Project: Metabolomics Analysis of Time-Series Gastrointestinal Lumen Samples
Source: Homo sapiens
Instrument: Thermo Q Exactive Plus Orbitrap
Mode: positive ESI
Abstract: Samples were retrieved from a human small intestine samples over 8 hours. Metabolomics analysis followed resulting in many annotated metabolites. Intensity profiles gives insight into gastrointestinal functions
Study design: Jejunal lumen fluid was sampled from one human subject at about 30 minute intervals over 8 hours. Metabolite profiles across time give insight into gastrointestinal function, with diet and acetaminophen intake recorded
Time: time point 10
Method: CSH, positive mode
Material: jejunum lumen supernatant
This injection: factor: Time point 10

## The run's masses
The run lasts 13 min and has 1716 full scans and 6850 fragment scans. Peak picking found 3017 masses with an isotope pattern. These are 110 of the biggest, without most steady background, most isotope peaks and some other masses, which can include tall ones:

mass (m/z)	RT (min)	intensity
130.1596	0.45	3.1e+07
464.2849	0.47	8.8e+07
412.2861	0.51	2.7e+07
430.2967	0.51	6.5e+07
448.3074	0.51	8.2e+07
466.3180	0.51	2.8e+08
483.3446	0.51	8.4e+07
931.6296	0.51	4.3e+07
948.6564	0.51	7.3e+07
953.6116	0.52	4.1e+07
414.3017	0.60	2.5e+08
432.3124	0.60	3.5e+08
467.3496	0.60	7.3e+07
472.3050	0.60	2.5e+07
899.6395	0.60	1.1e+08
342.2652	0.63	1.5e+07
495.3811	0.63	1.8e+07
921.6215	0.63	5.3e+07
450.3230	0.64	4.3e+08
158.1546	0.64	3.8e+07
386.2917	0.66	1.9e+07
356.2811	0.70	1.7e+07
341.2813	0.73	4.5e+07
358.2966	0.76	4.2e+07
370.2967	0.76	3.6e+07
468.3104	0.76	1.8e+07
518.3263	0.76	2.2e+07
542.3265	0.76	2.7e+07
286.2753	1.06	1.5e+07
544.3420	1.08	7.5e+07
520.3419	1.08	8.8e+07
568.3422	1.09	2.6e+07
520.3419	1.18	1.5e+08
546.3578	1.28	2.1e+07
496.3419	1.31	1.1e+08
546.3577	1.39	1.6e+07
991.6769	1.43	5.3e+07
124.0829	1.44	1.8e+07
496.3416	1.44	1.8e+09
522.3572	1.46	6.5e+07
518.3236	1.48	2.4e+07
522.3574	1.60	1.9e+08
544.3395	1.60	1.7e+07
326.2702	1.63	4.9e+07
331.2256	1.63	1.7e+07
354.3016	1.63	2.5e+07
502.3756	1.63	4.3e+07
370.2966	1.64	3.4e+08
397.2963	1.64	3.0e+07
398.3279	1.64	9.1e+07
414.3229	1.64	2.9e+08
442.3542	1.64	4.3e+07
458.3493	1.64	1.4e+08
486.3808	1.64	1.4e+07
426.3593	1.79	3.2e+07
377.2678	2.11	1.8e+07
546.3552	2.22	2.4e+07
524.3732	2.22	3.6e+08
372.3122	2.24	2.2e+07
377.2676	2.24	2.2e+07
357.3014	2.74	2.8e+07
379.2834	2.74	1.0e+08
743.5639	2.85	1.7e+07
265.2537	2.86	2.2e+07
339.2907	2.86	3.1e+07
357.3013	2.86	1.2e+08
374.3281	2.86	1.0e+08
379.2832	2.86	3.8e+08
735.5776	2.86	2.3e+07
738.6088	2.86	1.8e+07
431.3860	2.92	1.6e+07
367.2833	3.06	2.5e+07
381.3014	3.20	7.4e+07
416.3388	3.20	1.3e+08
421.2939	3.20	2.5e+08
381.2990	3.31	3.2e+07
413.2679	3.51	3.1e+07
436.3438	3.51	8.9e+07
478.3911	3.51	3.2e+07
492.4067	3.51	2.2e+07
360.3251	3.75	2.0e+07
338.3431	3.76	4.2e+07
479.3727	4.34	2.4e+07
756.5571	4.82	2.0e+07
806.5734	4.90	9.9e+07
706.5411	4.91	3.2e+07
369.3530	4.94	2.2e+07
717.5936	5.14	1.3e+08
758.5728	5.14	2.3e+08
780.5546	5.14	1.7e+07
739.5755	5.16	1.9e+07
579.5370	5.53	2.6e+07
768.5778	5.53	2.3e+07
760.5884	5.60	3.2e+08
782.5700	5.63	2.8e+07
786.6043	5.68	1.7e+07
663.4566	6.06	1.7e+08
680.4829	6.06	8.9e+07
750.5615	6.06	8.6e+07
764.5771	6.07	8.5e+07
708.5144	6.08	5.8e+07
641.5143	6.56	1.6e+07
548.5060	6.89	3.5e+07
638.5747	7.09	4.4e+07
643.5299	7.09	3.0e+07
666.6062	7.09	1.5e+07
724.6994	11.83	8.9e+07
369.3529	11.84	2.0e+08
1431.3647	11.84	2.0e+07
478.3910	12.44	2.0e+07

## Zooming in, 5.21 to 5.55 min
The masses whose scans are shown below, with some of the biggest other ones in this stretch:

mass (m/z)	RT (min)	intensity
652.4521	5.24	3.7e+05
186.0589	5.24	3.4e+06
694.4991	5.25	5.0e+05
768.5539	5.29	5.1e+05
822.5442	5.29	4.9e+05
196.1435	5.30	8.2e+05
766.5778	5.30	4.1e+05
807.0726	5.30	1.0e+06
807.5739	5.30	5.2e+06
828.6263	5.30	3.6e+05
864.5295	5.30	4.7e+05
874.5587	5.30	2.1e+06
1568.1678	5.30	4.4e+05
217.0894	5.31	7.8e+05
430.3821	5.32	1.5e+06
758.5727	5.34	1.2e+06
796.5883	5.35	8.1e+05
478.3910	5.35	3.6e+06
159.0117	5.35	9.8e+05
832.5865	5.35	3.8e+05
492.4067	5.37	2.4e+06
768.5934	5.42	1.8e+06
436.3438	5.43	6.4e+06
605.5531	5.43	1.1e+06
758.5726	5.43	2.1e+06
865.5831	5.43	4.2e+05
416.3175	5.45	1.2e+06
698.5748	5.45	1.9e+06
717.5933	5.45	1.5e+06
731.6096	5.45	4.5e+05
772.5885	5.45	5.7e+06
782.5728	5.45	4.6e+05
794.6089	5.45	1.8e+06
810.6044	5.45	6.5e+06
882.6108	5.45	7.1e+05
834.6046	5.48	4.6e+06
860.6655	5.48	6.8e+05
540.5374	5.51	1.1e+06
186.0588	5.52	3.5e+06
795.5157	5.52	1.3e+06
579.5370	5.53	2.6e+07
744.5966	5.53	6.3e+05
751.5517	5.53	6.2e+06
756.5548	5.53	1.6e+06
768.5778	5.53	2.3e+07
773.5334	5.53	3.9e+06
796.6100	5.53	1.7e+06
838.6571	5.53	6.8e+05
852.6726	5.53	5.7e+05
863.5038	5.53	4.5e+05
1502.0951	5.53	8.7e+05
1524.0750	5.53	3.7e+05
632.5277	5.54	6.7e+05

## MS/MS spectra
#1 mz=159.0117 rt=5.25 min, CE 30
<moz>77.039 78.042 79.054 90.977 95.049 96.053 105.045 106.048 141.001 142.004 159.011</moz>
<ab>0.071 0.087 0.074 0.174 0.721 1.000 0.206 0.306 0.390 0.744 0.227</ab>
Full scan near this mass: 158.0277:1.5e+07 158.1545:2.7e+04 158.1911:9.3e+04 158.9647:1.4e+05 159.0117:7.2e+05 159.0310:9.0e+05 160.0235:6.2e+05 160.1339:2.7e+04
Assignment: Composition C6H7O3S+; not identified further. Much of the strong signal is not assigned to this ion. The spectrum may be mixed.

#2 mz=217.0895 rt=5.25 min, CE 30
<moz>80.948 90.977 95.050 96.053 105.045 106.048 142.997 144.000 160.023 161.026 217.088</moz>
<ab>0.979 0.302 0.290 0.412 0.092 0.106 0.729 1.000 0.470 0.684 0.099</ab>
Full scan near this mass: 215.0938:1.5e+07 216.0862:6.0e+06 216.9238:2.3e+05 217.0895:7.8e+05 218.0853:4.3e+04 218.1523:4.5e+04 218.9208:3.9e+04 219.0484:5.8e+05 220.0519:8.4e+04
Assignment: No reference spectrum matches. No formula scored well. Neutral losses: C4H8 to 161.026. Small ions: 95.050 C6H7O+.

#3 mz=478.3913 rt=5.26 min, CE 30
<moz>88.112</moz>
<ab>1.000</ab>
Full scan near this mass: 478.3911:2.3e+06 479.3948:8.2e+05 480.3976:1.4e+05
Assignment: Tentative composition C29H52NO4+. Confidence 0.74.
Peak assignments:
- 88.112 C5H14N+

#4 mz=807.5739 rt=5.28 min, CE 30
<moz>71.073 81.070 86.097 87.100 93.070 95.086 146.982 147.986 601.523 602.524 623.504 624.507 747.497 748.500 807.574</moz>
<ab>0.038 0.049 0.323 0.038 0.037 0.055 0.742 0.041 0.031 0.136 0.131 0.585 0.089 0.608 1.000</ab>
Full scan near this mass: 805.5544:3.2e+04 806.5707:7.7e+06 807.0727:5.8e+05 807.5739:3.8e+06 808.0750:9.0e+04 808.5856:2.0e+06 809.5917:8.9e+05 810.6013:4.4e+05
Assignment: Probably PC O-36:4;O, C44H82NO8P, as [M+Na]+. The selected precursor is its M+1 isotope peak. Confidence 0.78.

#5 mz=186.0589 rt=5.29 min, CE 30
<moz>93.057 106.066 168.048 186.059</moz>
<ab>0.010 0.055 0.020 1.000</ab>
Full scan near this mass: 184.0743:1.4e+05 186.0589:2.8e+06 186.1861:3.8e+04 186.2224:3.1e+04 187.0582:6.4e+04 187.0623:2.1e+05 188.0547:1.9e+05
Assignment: Tentative composition C8H12NO2S+. This spectrum alone may not be enough to confirm it. Confidence 0.78.
Peak assignments:
- 93.057 C6H7N+•
- 106.066 C7H8N+ (CH4O2S lost)
- 168.048 C8H10NOS+ (H2O lost)
- 186.059 precursor

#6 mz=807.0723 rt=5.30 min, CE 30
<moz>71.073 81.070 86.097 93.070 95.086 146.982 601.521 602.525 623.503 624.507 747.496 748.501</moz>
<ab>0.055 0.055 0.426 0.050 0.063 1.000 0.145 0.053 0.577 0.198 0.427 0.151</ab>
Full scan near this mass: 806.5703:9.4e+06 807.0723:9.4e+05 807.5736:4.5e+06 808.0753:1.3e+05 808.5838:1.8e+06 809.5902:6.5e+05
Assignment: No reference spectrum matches. No formula scored well. Small ions: 95.086 C7H11+, 86.097 C5H12N+, 81.070 C6H9+.

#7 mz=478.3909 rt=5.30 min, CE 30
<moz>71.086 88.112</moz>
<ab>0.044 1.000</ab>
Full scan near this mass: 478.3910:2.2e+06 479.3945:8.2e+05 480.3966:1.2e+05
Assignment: Tentative composition C29H52NO4+. Confidence 0.81.
Peak assignments:
- 71.086 C5H11+
- 88.112 C5H14N+

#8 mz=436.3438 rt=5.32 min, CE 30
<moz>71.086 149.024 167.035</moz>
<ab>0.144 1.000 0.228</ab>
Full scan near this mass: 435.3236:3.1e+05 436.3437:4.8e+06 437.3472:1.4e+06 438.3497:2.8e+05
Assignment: C26H46NO4+; most likely C26H42O4 as [M+NH4]+. No structure assigned. Confidence 0.93. Likely class: Benzene and substituted derivatives.
Peak assignments:
- 71.086 C5H11+
- 149.024 C8H5O3+
- 167.035 C8H7O4+
Chance of each structure for C26H42O4 [M+NH4]+:
- 11% Dinonyl phthalate, CCCCCCCCCOC(=O)c1ccccc1C(=O)OCCCCCCCCC
- 5% Octyl decyl phthalate, CCCCCCCCCCOC(=O)c1ccccc1C(=O)OCCCCCCCC
- 4% 1-O-heptyl 2-O-undecyl benzene-1,2-dicarboxylate, CCCCCCCCCCCOC(=O)c1ccccc1C(=O)OCCCCCCC
- 3% bis(2-ethylheptyl) benzene-1,2-dicarboxylate, CCCCCC(CC)COC(=O)c1ccccc1C(=O)OCC(CC)CCCCC
- 77% other

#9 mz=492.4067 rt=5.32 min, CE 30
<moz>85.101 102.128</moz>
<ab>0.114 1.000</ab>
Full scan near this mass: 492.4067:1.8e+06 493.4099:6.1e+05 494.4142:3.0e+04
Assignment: Tentative composition C30H54NO4+. Confidence 0.81.
Peak assignments:
- 85.101 C6H13+

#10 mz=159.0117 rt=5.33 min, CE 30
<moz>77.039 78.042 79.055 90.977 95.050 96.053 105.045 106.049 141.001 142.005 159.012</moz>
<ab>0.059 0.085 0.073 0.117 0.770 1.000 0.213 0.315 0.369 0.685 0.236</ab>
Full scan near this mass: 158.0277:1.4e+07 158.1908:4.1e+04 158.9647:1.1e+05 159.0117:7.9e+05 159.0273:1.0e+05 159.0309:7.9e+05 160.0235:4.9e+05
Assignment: Composition C6H7O3S+; not identified further. Much of the strong signal is not assigned to this ion. The spectrum may be mixed.

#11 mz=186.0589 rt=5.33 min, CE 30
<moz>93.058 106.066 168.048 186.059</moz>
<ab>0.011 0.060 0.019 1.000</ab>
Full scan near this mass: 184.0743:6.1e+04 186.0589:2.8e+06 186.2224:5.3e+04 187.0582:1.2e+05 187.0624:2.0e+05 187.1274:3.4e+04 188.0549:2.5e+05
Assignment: Tentative composition C8H12NO2S+. This spectrum alone may not be enough to confirm it. Confidence 0.82.
Peak assignments:
- 93.058 C6H7N+•
- 106.066 C7H8N+ (CH4O2S lost)
- 168.048 C8H10NOS+ (H2O lost)
- 186.059 precursor

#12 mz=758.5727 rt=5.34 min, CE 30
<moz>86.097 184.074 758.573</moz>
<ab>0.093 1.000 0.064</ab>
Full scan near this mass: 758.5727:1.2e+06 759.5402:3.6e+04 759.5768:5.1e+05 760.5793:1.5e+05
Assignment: C42H81NO8P+; most likely C42H80NO8P as [M+H]+. No structure assigned. Confidence 0.90. Likely class: Glycerophospholipids.
Peak assignments:
- 86.097 C5H12N+
- 184.074 C5H15NO4P+
- 758.573 precursor

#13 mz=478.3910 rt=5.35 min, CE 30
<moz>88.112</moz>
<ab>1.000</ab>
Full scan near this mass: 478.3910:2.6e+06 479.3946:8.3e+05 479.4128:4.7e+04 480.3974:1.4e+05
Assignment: Tentative composition C29H52NO4+. Confidence 0.74.
Peak assignments:
- 88.112 C5H14N+

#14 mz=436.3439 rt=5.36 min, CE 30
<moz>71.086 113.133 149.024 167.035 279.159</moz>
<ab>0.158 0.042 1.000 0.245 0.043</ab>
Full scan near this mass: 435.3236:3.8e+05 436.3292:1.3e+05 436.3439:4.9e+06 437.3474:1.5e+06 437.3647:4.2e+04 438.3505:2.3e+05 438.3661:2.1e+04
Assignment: C26H46NO4+; most likely C26H42O4 as [M+NH4]+. No structure assigned. Confidence 0.93. Likely class: Benzene and substituted derivatives.
Peak assignments:
- 71.086 C5H11+
- 113.133 C8H17+
- 149.024 C8H5O3+
- 167.035 C8H7O4+
- 279.159 C16H23O4+
Chance of each structure for C26H42O4 [M+NH4]+:
- 11% Dinonyl phthalate, CCCCCCCCCOC(=O)c1ccccc1C(=O)OCCCCCCCCC
- 5% Octyl decyl phthalate, CCCCCCCCCCOC(=O)c1ccccc1C(=O)OCCCCCCCC
- 4% 1-O-heptyl 2-O-undecyl benzene-1,2-dicarboxylate, CCCCCCCCCCCOC(=O)c1ccccc1C(=O)OCCCCCCC
- 3% bis(2-ethylheptyl) benzene-1,2-dicarboxylate, CCCCCC(CC)COC(=O)c1ccccc1C(=O)OCC(CC)CCCCC
- 77% other

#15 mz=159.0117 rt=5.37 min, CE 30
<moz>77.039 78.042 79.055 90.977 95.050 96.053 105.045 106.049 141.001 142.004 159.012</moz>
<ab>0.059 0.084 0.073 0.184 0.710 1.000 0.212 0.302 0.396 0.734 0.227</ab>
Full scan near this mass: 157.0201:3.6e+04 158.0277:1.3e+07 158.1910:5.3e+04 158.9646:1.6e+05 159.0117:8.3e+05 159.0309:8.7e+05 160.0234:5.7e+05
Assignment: Composition C6H7O3S+; not identified further. Much of the strong signal is not assigned to this ion. The spectrum may be mixed.

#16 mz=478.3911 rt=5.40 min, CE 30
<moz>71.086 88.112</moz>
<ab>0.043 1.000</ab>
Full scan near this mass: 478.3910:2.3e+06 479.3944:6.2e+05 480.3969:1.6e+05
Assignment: Tentative composition C29H52NO4+. Confidence 0.81.
Peak assignments:
- 71.086 C5H11+
- 88.112 C5H14N+

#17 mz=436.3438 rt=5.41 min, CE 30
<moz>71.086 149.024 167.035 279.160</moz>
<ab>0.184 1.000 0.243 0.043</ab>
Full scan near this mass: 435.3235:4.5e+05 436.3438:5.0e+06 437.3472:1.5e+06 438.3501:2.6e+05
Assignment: C26H46NO4+; most likely C26H42O4 as [M+NH4]+. No structure assigned. Confidence 0.93. Likely class: Benzene and substituted derivatives.
Peak assignments:
- 71.086 C5H11+
- 149.024 C8H5O3+
- 167.035 C8H7O4+
- 279.160 C16H23O4+
Chance of each structure for C26H42O4 [M+NH4]+:
- 11% Dinonyl phthalate, CCCCCCCCCOC(=O)c1ccccc1C(=O)OCCCCCCCCC
- 5% Octyl decyl phthalate, CCCCCCCCCCOC(=O)c1ccccc1C(=O)OCCCCCCCC
- 4% 1-O-heptyl 2-O-undecyl benzene-1,2-dicarboxylate, CCCCCCCCCCCOC(=O)c1ccccc1C(=O)OCCCCCCC
- 3% bis(2-ethylheptyl) benzene-1,2-dicarboxylate, CCCCCC(CC)COC(=O)c1ccccc1C(=O)OCC(CC)CCCCC
- 77% other

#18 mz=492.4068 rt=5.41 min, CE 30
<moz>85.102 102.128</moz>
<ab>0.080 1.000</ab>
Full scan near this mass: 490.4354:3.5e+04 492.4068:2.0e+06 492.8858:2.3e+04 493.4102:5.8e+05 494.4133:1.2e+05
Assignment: Tentative composition C30H54NO4+. Confidence 0.81.
Peak assignments:
- 85.102 C6H13+

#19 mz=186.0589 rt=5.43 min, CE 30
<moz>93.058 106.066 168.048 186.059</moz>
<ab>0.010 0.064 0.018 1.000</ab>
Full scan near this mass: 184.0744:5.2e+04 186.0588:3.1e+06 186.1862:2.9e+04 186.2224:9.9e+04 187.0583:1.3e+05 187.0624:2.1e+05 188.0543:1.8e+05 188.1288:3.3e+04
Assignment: Tentative composition C8H12NO2S+. This spectrum alone may not be enough to confirm it. Confidence 0.84.
Peak assignments:
- 93.058 C6H7N+•
- 106.066 C7H8N+ (CH4O2S lost)
- 168.048 C8H10NOS+ (H2O lost)
- 186.059 precursor

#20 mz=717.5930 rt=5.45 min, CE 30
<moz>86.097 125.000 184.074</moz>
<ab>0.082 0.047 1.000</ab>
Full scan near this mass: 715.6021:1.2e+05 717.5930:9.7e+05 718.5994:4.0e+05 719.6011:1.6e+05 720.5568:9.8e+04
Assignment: A weak lead: SM 35:1;O2, C40H82N2O6P, [M]+. Confidence 0.54.
Peak assignments:
- 86.097 C5H12N+
- 125.000 C2H6O4P+
- 184.074 C5H15NO4P+

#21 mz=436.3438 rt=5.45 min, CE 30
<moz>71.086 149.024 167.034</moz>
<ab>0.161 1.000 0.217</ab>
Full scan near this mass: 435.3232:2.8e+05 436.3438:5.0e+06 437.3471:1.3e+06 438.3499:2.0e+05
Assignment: C26H46NO4+; most likely C26H42O4 as [M+NH4]+. No structure assigned. Confidence 0.93. Likely class: Benzene and substituted derivatives.
Peak assignments:
- 71.086 C5H11+
- 149.024 C8H5O3+
- 167.034 C8H7O4+
Chance of each structure for C26H42O4 [M+NH4]+:
- 11% Dinonyl phthalate, CCCCCCCCCOC(=O)c1ccccc1C(=O)OCCCCCCCCC
- 5% Octyl decyl phthalate, CCCCCCCCCCOC(=O)c1ccccc1C(=O)OCCCCCCCC
- 4% 1-O-heptyl 2-O-undecyl benzene-1,2-dicarboxylate, CCCCCCCCCCCOC(=O)c1ccccc1C(=O)OCCCCCCC
- 3% bis(2-ethylheptyl) benzene-1,2-dicarboxylate, CCCCCC(CC)COC(=O)c1ccccc1C(=O)OCC(CC)CCCCC
- 77% other

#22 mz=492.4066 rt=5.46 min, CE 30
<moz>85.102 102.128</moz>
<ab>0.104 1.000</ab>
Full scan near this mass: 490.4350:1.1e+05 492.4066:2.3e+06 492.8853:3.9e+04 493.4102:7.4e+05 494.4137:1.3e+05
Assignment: Tentative composition C30H54NO4+. Confidence 0.81.
Peak assignments:
- 85.102 C6H13+

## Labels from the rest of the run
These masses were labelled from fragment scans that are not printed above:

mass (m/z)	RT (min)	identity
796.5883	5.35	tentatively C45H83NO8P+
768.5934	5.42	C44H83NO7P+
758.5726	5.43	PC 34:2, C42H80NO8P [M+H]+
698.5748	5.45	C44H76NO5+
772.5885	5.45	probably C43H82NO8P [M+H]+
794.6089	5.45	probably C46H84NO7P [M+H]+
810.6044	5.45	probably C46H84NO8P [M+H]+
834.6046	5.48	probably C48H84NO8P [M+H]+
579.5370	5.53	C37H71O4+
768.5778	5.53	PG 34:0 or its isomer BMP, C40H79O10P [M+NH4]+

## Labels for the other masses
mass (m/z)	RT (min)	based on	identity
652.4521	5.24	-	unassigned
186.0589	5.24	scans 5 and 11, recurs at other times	tentatively C8H12NO2S+ (perhaps background, or a peak's tail)
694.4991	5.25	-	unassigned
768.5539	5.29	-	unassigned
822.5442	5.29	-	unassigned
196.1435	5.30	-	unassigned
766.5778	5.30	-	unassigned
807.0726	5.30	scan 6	unassigned
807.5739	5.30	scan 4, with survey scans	probably an isotope peak of 806.5706
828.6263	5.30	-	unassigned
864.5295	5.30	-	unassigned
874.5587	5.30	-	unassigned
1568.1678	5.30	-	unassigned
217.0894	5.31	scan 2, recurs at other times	unassigned (perhaps background, or a peak's tail)
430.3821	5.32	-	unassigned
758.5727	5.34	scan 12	probably C42H80NO8P [M+H]+
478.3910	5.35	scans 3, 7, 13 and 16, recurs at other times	tentatively C29H52NO4+ (perhaps background, or a peak's tail)
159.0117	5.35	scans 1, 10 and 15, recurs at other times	probably C6H7O3S+ (the spectrum may be mixed) (perhaps background, or a peak's tail)
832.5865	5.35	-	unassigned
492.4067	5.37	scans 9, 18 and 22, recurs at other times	tentatively C30H54NO4+ (perhaps background, or a peak's tail)
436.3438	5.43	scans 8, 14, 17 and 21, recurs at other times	probably C26H42O4 [M+NH4]+ (perhaps background, or a peak's tail)
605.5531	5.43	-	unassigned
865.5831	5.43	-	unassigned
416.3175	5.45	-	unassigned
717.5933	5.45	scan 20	tentatively SM 35:1;O2, C40H82N2O6P [M]+
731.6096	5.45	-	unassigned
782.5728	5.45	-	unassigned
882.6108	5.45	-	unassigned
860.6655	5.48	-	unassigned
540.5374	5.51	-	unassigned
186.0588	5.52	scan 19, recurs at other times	tentatively C8H12NO2S+ (perhaps background, or a peak's tail)
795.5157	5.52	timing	probably [M+2Na-H]+ of the molecule that gives 768.5778 (PG 34:0 or its isomer BMP)
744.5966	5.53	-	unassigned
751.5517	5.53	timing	probably [M+H]+ of the molecule that gives 768.5778 (PG 34:0 or its isomer BMP)
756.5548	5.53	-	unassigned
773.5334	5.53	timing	probably [M+Na]+ of the molecule that gives 768.5778 (PG 34:0 or its isomer BMP)
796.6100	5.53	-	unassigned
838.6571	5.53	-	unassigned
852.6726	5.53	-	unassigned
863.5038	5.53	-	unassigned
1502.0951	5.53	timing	probably [2M+H]+ of the molecule that gives 768.5778 (PG 34:0 or its isomer BMP)
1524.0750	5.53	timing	probably [2M+Na]+ of the molecule that gives 768.5778 (PG 34:0 or its isomer BMP)
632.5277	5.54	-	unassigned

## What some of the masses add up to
- At 5.53 min, 6 masses probably come from one molecule, PG 34:0 or its isomer BMP (C40H79O10P): 768.5778 [M+NH4]+, 751.5517 [M+H]+, 773.5334 [M+Na]+, 795.5157 [M+2Na-H]+, 1502.0951 [2M+H]+ and 1524.0750 [2M+Na]+.